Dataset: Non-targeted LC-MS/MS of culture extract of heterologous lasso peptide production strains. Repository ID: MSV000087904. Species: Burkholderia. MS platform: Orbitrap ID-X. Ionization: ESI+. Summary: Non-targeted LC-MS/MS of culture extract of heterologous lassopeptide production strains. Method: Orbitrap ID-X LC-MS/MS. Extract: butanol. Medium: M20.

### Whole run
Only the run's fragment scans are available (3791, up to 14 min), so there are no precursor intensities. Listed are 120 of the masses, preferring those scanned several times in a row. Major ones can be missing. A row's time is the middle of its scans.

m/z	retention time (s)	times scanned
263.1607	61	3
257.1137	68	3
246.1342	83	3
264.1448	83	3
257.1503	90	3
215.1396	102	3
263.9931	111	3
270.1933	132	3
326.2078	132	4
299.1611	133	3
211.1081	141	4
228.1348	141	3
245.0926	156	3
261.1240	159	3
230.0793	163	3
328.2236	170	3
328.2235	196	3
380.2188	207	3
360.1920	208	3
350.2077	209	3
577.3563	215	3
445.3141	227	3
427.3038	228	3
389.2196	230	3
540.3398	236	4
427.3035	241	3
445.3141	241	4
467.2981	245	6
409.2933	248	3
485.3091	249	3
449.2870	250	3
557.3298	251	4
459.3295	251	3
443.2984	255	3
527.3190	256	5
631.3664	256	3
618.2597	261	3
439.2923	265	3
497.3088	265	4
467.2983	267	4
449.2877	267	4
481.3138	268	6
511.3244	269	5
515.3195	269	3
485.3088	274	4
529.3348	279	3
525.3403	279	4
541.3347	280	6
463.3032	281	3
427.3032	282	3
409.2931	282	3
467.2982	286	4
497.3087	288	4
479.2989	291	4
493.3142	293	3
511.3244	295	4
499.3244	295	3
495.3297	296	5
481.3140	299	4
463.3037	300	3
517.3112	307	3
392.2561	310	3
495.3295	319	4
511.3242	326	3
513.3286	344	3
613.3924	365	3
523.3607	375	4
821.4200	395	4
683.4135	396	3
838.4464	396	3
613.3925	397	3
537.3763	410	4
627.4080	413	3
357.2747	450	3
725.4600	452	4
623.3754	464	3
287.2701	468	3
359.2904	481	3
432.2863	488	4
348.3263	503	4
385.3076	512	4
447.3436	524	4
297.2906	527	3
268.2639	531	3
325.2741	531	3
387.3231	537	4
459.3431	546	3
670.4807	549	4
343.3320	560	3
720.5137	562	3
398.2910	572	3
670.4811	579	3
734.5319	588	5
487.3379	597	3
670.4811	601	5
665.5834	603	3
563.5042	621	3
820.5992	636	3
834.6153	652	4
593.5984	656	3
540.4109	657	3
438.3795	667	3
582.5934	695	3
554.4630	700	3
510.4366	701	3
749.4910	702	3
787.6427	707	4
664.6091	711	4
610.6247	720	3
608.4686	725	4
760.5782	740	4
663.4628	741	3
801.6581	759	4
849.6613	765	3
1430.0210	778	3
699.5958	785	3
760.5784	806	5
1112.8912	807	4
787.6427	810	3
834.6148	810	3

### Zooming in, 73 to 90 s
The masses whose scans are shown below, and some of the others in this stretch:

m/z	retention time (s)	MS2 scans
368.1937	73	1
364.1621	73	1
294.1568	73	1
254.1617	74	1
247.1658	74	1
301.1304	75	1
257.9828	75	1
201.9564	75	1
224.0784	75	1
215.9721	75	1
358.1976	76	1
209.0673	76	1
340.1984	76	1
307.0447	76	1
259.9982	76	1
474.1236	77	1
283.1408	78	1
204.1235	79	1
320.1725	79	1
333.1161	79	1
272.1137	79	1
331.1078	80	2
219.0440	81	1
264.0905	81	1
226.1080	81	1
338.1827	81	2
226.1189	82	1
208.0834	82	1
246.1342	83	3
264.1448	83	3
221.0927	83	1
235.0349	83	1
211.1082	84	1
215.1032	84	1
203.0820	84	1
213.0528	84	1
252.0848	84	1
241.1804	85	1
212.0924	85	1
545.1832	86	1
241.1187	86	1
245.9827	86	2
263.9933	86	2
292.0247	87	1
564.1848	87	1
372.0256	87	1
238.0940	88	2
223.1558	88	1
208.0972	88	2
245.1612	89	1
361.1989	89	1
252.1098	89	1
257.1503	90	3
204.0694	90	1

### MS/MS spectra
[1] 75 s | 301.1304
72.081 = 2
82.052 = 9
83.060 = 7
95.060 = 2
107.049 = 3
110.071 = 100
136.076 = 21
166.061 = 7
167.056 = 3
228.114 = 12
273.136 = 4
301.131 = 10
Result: C15H17N4O3+; most likely C15H16N4O3 as [M+H]+. No structure assigned. Estimated probability 0.93. Likely class: Carboxylic acids and derivatives.
Peak assignments:
  83.060 C4H7N2+
  110.071 C5H8N3+ loss of C10H9NO3
  136.076 C8H10NO+ loss of C7H7N3O2
  166.061 C7H8N3O2+ loss of C8H9NO
  228.114 C13H14N3O+ loss of C2H3NO2
  301.131 C15H17N4O3+ precursor
Chance of each structure:
  O=C1NC(Cc2cnc[nH]2)C(=O)NC1Cc1ccc(O)cc1 as [M+H]+ (in silico) (0.19)
  YH dipeptide, NC(Cc1ccc(O)cc1)C(=O)NC(Cc1cnc[nH]1)C(=O)O as [M+H-H2O]+ (0.05)
  other (0.76)

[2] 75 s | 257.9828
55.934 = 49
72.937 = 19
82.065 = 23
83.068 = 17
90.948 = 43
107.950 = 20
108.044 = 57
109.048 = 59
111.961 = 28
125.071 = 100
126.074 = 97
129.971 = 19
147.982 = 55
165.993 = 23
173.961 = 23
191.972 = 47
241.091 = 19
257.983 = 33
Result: Formula: undetermined. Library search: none.

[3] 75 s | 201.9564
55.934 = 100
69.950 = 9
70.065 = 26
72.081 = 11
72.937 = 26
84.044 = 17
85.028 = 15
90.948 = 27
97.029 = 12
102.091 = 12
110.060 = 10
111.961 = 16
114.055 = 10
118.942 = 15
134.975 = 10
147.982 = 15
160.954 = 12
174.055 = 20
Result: Reads as inorganic or metal-containing ion. A better scan would help confirm this. Estimated probability 0.78.

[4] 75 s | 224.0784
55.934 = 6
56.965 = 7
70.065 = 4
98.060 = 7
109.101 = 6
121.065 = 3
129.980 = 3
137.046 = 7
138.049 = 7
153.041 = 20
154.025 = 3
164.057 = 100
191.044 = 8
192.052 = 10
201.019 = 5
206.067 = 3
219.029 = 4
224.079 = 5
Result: C8H10N5O3+; most likely C8H9N5O3 as [M+H]+. No structure assigned. Estimated probability 0.91.
Peak assignments:
  70.065 C4H8N+ loss of C4H2N4O3
  98.060 C5H8NO+ loss of C3H2N4O2
  137.046 C5H5N4O+ loss of C3H5NO2
  153.041 C5H5N4O2+ loss of C3H5NO
  164.057 C6H6N5O+ loss of C2H4O2
  192.052 C7H6N5O2+ loss of CH4O
  224.079 C8H10N5O3+ precursor

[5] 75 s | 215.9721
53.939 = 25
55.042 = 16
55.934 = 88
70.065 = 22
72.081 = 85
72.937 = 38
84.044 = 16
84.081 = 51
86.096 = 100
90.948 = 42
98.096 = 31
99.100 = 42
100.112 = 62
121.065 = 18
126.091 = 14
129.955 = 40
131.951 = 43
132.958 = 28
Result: Formula: undetermined. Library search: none.

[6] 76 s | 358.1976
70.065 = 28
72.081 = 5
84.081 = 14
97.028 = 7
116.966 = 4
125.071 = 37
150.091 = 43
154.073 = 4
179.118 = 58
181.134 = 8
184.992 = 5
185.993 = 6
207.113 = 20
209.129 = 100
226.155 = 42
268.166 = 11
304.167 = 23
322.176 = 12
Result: Ion formula probably C16H28N3O6+. This ion alone may not settle the call. Estimated probability 0.64.
Peak assignments:
  70.065 C4H8N+
  72.081 C4H10N+
  84.081 C5H10N+
  97.028 C5H5O2+
  125.071 C6H9N2O+
  150.091 C9H12NO+
  179.118 C10H15N2O+ loss of C6H13NO5
  181.134 C10H17N2O+ loss of C6H11NO5
  207.113 C11H15N2O2+ loss of C5H13NO4
  209.129 C11H17N2O2+ loss of C5H11NO4
  226.155 C11H20N3O2+ loss of C5H8O4
  268.166 C13H22N3O3+ loss of C3H6O3
  304.167 C16H22N3O3+ loss of 3 H2O
  322.176 C16H24N3O4+ loss of 2 H2O

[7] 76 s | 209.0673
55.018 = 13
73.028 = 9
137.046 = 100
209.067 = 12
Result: C8H9N4O3+; most likely C8H8N4O3 as [M+H]+. No structure assigned. Estimated probability 0.99. Likely class: Imidazopyrimidines.
Peak assignments:
  55.018 C3H3O+ loss of C5H6N4O2
  73.028 C3H5O2+ loss of C5H4N4O
  137.046 C5H5N4O+ loss of C3H4O2
  209.067 C8H9N4O3+ precursor
Chance of each structure for C8H8N4O3 [M+H]+:
  3-(6-oxo-1H-purin-9-yl)propanoic acid, O=C(O)CCn1cnc2c(=O)[nH]cnc21 (0.48)
  other (0.52)

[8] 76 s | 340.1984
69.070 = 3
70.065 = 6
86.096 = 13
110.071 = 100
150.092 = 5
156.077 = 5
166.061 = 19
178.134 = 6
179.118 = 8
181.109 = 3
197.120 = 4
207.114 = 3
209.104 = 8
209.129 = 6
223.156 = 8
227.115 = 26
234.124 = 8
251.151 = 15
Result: Level 3: related to the [M+H]+ ion of Histidinyl-Leucine, CC(C)CC(NC(=O)C(N)Cc1c[nH]cn1)C(=O)O, with +C3H5NO (+71.0371 Da). Likely C15H25N5O4, observed as [M+H]+. Treat the relationship as a lead only.
Peak assignments:
  69.070 C5H9+
  70.065 C4H8N+
  86.096 C5H12N+
  110.071 C5H8N3+
  156.077 C6H10N3O2+ loss of C9H16N2O2
  166.061 C7H8N3O2+ loss of C8H18N2O2
  178.134 C10H16N3+ loss of C5H10N2O4
  181.109 C8H13N4O+ loss of C7H13NO3
  207.114 C11H15N2O2+ loss of C4H11N3O2
  209.104 C9H13N4O2+ loss of C6H13NO2
  223.156 C11H19N4O+ loss of C4H7NO3
  227.115 C9H15N4O3+ loss of C6H11NO
  251.151 C12H19N4O2+ loss of C3H7NO2

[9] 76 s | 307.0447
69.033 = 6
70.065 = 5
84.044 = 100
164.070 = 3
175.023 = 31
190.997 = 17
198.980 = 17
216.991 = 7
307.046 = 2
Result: Fragments with one fitting formula: 84.044 C4H6NO+, 69.033 C4H5O+. Formula candidates: C9H12ClN4O6+, score 0.12. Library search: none.

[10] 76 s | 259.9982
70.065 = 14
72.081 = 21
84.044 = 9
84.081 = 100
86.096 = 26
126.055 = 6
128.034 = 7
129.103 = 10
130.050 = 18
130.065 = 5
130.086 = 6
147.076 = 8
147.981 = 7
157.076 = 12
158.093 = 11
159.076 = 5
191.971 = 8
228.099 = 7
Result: Fragments with one fitting formula: 128.034 C5H6NO3+. Formula: undetermined. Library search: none.

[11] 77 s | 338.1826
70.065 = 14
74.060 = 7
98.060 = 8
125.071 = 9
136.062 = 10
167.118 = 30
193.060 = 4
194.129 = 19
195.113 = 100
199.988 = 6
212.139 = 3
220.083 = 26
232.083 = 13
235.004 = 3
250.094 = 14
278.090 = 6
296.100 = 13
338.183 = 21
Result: Ion formula probably C15H24N5O4+. Estimated probability 0.78.
Peak assignments:
  70.065 C4H8N+
  74.060 C3H8NO+
  98.060 C5H8NO+
  125.071 C6H9N2O+
  136.062 C5H6N5+
  167.118 C9H15N2O+ loss of C6H9N3O3
  194.129 C10H16N3O+ loss of C5H8N2O3
  195.113 C10H15N2O2+ loss of C5H9N3O2
  220.083 C9H10N5O2+ loss of C6H14O2
  232.083 C12H12N2O3+•
  250.094 C10H12N5O3+ loss of C5H12O
  338.183 C15H24N5O4+ precursor

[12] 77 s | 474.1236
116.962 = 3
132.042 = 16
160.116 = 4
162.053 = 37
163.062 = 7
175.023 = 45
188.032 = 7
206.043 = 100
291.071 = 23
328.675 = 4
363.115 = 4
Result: Formula candidates: C23H24NO8S+, score 0.22; C19H24NO13+, score 0.21. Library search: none.

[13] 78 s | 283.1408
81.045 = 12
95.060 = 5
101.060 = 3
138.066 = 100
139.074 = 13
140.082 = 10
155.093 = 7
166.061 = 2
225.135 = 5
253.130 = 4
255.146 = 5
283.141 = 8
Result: C12H19N4O4+; most likely C12H18N4O4 as [M+H]+. No structure assigned. Estimated probability 0.81.
Peak assignments:
  81.045 C4H5N2+
  95.060 C5H7N2+ loss of C7H12N2O4
  138.066 C6H8N3O+ loss of C6H11NO3
  139.074 C6H9N3O+•
  140.082 C6H10N3O+ loss of C6H9NO3
  155.093 C6H11N4O+ loss of C6H8O3
  225.135 C10H17N4O2+ loss of C2H2O2
  253.130 C11H17N4O3+ loss of CH2O
  255.146 C11H19N4O3+ loss of CO
  283.141 C12H19N4O4+ precursor

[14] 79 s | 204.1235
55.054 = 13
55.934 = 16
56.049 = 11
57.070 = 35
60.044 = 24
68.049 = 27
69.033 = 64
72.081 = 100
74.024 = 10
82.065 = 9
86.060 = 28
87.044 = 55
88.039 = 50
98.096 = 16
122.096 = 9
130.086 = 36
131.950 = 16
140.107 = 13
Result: Ion formula C9H18NO4+; adduct and structure open. Estimated probability 1.00.
Peak assignments:
  55.054 C4H7+ loss of C5H11NO4
  56.049 C3H6N+ loss of C6H12O4
  57.070 C4H9+ loss of C5H9NO4
  60.044 C2H6NO+ loss of C7H12O3
  68.049 C4H6N+ loss of C5H12O4
  69.033 C4H5O+ loss of C5H13NO3
  72.081 C4H10N+ loss of C5H8O4
  74.024 C2H4NO2+ loss of C7H14O2
  82.065 C5H8N+ loss of C4H10O4
  86.060 C4H8NO+ loss of C5H10O3
  87.044 C4H7O2+ loss of C5H11NO2
  88.039 C3H6NO2+ loss of C6H12O2
  98.096 C6H12N+ loss of C3H6O4
  122.096 C8H12N+
  130.086 C6H12NO2+ loss of C3H6O2
  140.107 C8H14NO+ loss of CH2O2 + H2O

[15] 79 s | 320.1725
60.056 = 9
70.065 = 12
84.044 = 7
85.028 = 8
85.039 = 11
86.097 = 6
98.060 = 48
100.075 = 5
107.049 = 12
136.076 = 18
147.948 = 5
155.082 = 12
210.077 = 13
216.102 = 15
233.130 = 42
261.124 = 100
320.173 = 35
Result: C15H22N5O3+; most likely C15H21N5O3 as [M+H]+. No structure assigned. Estimated probability 0.96.
Peak assignments:
  70.065 C4H8N+
  84.044 C4H6NO+
  85.028 C4H5O2+
  85.039 C3H5N2O+
  86.097 C5H12N+
  98.060 C5H8NO+
  100.075 C5H10NO+
  107.049 C7H7O+
  136.076 C8H10NO+ loss of C7H12N4O2
  155.082 C7H11N2O2+ loss of C8H11N3O
  216.102 C13H14NO2+ loss of C2H8N4O
  261.124 C14H17N2O3+ loss of CH5N3
  320.173 C15H22N5O3+ precursor
Chance of each structure for C15H21N5O3 [M+H]+:
  N=C(N)NCCCC1NC(=O)C(Cc2ccc(O)cc2)NC1=O (0.50)
  other (0.50)

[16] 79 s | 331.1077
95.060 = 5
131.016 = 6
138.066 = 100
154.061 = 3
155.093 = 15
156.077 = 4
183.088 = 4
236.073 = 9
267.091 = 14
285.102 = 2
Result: C12H19N4O5S+; most likely C12H18N4O5S as [M+H]+. No structure assigned. A better scan would help confirm this. Estimated probability 0.77.
Peak assignments:
  95.060 C5H7N2+
  131.016 C5H7O2S+
  138.066 C6H8N3O+ loss of C6H11NO4S
  155.093 C6H11N4O+ loss of C6H8O4S
  267.091 C11H15N4O2S+ loss of CH2O2 + H2O
Chance of each structure for C12H18N4O5S [M+H]+:
  CC(=C(CCO)S(=O)(=O)O)N(C=O)Cc1cnc(C)nc1N (0.24)
  other (0.76)

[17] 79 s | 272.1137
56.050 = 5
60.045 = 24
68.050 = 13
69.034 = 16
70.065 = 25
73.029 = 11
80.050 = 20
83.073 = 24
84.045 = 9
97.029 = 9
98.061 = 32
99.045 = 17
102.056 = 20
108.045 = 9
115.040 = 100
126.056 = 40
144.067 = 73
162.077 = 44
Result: Losses from the precursor: C6H10O4 to 126.056, C8H13NO5 to 69.034. Fragments with one fitting formula: 162.077 C7H8N5+, 108.045 C6H6NO+, 102.056 C4H8NO2+, 99.045 C5H7O2+, 98.061 C5H8NO+, 97.029 C5H5O2+, 84.045 C4H6NO+, 80.050 C5H6N+, 73.029 C3H5O2+, 70.065 C4H8N+, 69.034 C4H5O+, 68.050 C4H6N+, 60.045 C2H6NO+, 56.050 C3H6N+. Formula: undetermined. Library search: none.

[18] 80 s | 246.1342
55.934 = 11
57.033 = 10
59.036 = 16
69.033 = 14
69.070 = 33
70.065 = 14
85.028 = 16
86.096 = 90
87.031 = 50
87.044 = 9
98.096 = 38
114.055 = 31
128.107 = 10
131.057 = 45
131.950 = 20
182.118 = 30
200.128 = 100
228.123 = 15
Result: Ion formula C11H20NO5+; adduct and structure open. Estimated probability 1.00. Likely class: Carboxylic acids and derivatives.
Peak assignments:
  57.033 C3H5O+ loss of C8H15NO4
  69.033 C4H5O+ loss of C7H15NO4
  69.070 C5H9+ loss of C6H11NO5
  70.065 C4H8N+ loss of C7H12O5
  85.028 C4H5O2+ loss of C7H15NO3
  86.096 C5H12N+ loss of C6H8O5
  87.044 C4H7O2+ loss of C7H13NO3
  98.096 C6H12N+ loss of C5H8O5
  114.055 C5H8NO2+ loss of C6H12O3
  128.107 C7H14NO+ loss of C4H6O4
  182.118 C10H16NO2+ loss of CH2O2 + H2O
  200.128 C10H18NO3+ loss of CH2O2
  228.123 C11H18NO4+ loss of H2O

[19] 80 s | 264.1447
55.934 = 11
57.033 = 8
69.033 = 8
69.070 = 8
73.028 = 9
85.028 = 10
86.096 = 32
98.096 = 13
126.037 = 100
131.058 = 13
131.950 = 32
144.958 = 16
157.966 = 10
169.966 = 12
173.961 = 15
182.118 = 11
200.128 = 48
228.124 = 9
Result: Ion formula probably C11H22NO6+. Some main peaks are unassigned, so the spectrum may be mixed.

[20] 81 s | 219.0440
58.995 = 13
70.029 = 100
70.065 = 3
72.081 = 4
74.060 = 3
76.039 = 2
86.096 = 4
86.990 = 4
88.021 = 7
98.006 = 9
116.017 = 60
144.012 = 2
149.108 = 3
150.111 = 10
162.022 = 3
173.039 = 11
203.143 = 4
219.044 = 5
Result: C7H11N2O4S+; most likely C7H10N2O4S as [M+H]+. No structure assigned. Estimated probability 0.75. Likely class: Carboxylic acids and derivatives.
Peak assignments:
  58.995 C2H3S+ loss of C5H8N2O4
  70.029 C3H4NO+ loss of C4H7NO3S
  88.021 C3H6NS+ loss of C4H5NO4
  98.006 C4H4NS+ loss of C3H7NO4
  116.017 C4H6NOS+ loss of C3H5NO3
  173.039 C6H9N2O2S+ loss of CH2O2
  219.044 C7H11N2O4S+ precursor

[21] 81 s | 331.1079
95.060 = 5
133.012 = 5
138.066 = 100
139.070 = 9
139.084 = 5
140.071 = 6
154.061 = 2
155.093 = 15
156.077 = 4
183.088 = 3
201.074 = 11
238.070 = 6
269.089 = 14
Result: Fragments with one fitting formula: 155.093 C6H11N4O+, 140.071 C7H10NO2+, 138.066 C6H8N3O+. Formula candidates: C12H19N4O5S+, score 0.15. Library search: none.

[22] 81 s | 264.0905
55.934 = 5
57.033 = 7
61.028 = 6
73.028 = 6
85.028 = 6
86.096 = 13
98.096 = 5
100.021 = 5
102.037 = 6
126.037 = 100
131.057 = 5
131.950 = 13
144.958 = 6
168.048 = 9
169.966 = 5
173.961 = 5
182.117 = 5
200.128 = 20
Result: Formula candidates: C10H18NO5S+, score 0.67. The first would be C10H17NO5S as [M+H]+. If C10H18NO5S+: assigned ions: 200.128 C10H18NO3+, 182.117 C10H16NO2+, 168.048 C8H10NOS+, 126.037 C6H8NS+, 102.037 C4H8NS+, 100.021 C4H6NS+, 98.096 C6H12N+, 86.096 C5H12N+, 85.028 C4H5O2+, 73.028 C3H5O2+, 61.028 C2H5O2+, 57.033 C3H5O+. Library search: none.

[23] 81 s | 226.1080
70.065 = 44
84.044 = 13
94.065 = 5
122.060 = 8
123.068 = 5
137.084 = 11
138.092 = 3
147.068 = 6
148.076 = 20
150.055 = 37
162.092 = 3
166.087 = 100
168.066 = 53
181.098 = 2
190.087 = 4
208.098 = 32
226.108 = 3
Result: C11H16NO4+; most likely C11H15NO4 as [M+H]+. No structure assigned. Estimated probability 0.98. Likely class: Pyridines and derivatives.
Peak assignments:
  70.065 C4H8N+ loss of C7H8O4
  84.044 C4H6NO+ loss of C7H10O3
  94.065 C6H8N+ loss of C5H8O4
  122.060 C7H8NO+ loss of C4H8O3
  137.084 C8H11NO+•
  148.076 C9H10NO+ loss of C2H6O3
  150.055 C8H8NO2+ loss of C3H8O2
  166.087 C9H12NO2+ loss of C2H4O2
  168.066 C8H10NO3+ loss of C3H6O
  190.087 C11H12NO2+ loss of 2 H2O
  208.098 C11H14NO3+ loss of H2O
  226.108 C11H16NO4+ precursor
Chance of each structure for C11H15NO4 [M+H]+:
  CCC1OCc2c(CO)cnc(CO)c2O1 (0.17)
  CC(=O)CC(O)c1c(CO)cnc(C)c1O (in silico) (0.11)
  CC1(C)OCc2c(CO)cnc(CO)c2O1 (0.03)
  other (0.69)

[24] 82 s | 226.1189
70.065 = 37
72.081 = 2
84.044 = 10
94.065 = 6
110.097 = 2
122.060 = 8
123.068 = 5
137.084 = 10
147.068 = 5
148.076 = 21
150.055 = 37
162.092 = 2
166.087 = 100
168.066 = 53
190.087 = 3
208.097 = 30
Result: C10H16N3O3+; most likely C10H15N3O3 as [M+H]+. No structure assigned. Estimated probability 0.77.
Peak assignments:
  70.065 C4H8N+ loss of C6H8N2O3
  84.044 C4H6NO+ loss of C6H10N2O2
  94.065 C6H8N+ loss of C4H8N2O3
  122.060 C7H8NO+ loss of C3H8N2O2
  137.084 C8H11NO+•
  148.076 C9H10NO+ loss of CH6N2O2
  150.055 C8H8NO2+ loss of C2H8N2O
  166.087 C9H12NO2+ loss of CH4N2O
  168.066 C8H10NO3+ loss of C2H6N2

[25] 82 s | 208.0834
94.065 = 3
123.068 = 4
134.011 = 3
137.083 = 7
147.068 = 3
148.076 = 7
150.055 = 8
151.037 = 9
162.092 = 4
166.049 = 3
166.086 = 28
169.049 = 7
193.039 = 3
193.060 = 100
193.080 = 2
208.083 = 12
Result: Ion formula probably C8H10N5O2+. Estimated probability 0.67.
Peak assignments:
  193.060 C7H7N5O2+•
  208.083 C8H10N5O2+ precursor

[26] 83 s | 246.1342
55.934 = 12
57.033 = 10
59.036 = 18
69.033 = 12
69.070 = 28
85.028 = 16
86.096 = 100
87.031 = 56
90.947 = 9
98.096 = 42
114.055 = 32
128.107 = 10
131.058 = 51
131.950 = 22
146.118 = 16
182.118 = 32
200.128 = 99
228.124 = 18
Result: Ion formula C11H20NO5+; adduct and structure open. Estimated probability 0.99.
Peak assignments:
  57.033 C3H5O+ loss of C8H15NO4
  69.033 C4H5O+ loss of C7H15NO4
  69.070 C5H9+ loss of C6H11NO5
  85.028 C4H5O2+ loss of C7H15NO3
  86.096 C5H12N+ loss of C6H8O5
  98.096 C6H12N+ loss of C5H8O5
  114.055 C5H8NO2+ loss of C6H12O3
  128.107 C7H14NO+ loss of C4H6O4
  146.118 C7H16NO2+ loss of C4H4O3
  182.118 C10H16NO2+ loss of CH2O2 + H2O
  200.128 C10H18NO3+ loss of CH2O2
  228.124 C11H18NO4+ loss of H2O

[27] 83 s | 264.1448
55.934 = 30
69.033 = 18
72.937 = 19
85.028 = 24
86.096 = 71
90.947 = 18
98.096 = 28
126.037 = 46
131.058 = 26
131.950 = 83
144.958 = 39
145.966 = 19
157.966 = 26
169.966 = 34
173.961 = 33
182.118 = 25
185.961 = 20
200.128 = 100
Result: Ion formula C11H22NO6+; adduct and structure open. Estimated probability 0.96.
Peak assignments:
  69.033 C4H5O+ loss of C7H17NO5
  85.028 C4H5O2+ loss of C7H17NO4
  86.096 C5H12N+ loss of C6H10O6
  98.096 C6H12N+ loss of C5H10O6
  182.118 C10H16NO2+
  200.128 C10H18NO3+ loss of CH2O2 + H2O

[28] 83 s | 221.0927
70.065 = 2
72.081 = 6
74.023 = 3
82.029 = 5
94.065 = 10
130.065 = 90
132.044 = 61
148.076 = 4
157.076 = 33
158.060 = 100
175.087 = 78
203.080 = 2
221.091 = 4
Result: Tentatively Oxindolylalanine, NC(CC1C(=O)Nc2ccccc21)C(=O)O (C11H12N2O3, [M+H]+). Estimated probability 0.56.
Peak assignments:
  82.029 C4H4NO+ loss of C7H9NO2
  94.065 C6H8N+ loss of C5H5NO3
  130.065 C9H8N+ loss of C2H5NO3
  132.044 C8H6NO+ loss of C3H7NO2
  157.076 C10H9N2+ loss of CH2O2 + H2O
  158.060 C10H8NO+ loss of CH5NO2
  175.087 C10H11N2O+ loss of CH2O2
  221.091 C11H13N2O3+ precursor
Chance of each structure for C11H12N2O3 [M+H]+:
  Oxindolylalanine, NC(CC1C(=O)Nc2ccccc21)C(=O)O (0.56)
  O=C(O)C1CC2c3ccccc3NOC2N1 (0.06)
  O=C(O)C1CC2(O)c3ccccc3NC2N1 (0.05)
  other (0.33)

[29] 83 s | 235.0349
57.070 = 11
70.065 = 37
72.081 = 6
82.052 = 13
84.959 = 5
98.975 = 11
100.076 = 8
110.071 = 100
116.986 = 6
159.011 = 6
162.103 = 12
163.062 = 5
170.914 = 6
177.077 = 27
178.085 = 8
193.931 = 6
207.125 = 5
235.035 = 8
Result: Fragments with one fitting formula: 57.070 C4H9+. Formula: undetermined. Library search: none.

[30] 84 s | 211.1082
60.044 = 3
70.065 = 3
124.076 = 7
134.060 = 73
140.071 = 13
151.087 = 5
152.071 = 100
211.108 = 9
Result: Tentatively CC(=O)NCc1c(CO)cnc(C)c1O (C10H14N2O3, [M+H]+). Estimated probability 0.64. Likely class: Pyridines and derivatives.
Peak assignments:
  124.076 C7H10NO+ loss of C3H5NO2
  134.060 C8H8NO+ loss of C2H7NO2
  140.071 C7H10NO2+ loss of C3H5NO
  151.087 C8H11N2O+ loss of C2H4O2
  152.071 C8H10NO2+ loss of C2H5NO
  211.108 C10H15N2O3+ precursor
Chance of each structure for C10H14N2O3 [M+H]+:
  CC(=O)NCc1c(CO)cnc(C)c1O (0.64)
  CC(=O)NCc1c(C)cc(C)n(O)c1=O (0.04)
  CC(=O)OCc1cnc(C)c(O)c1CN (0.04)
  other (0.28)

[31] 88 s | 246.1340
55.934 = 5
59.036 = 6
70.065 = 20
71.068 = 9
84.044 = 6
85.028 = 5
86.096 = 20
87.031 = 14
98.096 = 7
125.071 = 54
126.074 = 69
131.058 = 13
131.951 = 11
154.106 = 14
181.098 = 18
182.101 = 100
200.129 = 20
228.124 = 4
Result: Ion formula C11H20NO5+; adduct and structure open. A better scan would help confirm this.

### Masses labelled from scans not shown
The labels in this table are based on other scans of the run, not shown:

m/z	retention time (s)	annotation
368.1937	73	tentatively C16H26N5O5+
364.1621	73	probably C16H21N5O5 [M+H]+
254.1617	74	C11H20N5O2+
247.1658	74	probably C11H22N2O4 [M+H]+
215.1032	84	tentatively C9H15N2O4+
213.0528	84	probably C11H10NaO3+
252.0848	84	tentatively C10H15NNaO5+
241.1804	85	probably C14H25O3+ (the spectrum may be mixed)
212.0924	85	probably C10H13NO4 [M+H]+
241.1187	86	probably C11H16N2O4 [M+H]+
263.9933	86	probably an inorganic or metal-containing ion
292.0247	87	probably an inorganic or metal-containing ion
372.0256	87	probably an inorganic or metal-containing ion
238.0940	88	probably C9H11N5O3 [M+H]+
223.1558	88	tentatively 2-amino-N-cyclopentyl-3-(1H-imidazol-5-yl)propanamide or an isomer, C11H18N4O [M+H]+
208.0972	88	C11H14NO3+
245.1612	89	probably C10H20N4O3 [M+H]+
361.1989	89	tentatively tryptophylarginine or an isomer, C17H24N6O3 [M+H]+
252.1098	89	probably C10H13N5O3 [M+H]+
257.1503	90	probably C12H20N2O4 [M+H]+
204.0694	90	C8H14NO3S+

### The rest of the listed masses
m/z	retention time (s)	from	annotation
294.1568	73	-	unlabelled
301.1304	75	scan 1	probably C15H16N4O3 [M+H]+
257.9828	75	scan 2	unlabelled
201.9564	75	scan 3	probably an inorganic or metal-containing ion
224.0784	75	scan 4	probably C8H9N5O3 [M+H]+
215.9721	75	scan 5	unlabelled
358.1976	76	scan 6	tentatively C16H28N3O6+
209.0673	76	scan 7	probably C8H8N4O3 [M+H]+
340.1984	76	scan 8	probably C15H25N5O4 [M+H]+
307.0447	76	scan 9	unlabelled
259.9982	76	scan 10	unlabelled
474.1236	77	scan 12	unlabelled
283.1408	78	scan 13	probably C12H18N4O4 [M+H]+
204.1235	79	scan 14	C9H18NO4+
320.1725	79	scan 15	probably C15H21N5O3 [M+H]+
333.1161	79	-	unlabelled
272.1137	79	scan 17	unlabelled
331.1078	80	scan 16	probably C12H18N4O5S [M+H]+
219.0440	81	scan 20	probably C7H10N2O4S [M+H]+
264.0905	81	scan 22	unlabelled
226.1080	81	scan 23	probably C11H15NO4 [M+H]+
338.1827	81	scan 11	tentatively C15H24N5O4+
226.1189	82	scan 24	probably C10H15N3O3 [M+H]+
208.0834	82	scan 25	tentatively C8H10N5O2+
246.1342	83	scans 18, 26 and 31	C11H20NO5+
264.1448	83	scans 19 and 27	tentatively C11H22NO6+ (the spectrum may be mixed)
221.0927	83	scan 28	tentatively Oxindolylalanine, C11H12N2O3 [M+H]+
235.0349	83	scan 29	unlabelled
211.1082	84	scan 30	tentatively CC(=O)NCc1c(CO)cnc(C)c1O, C10H14N2O3 [M+H]+
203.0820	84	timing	probably [M+H-H2O]+ of the molecule that gives 221.0927 (tentatively Oxindolylalanine)
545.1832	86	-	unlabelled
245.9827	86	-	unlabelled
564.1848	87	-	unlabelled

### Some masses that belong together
- At 83 s, 2 masses probably come from one molecule, tentatively Oxindolylalanine (C11H12N2O3): 221.0927 [M+H]+ and 203.0820 [M+H-H2O]+.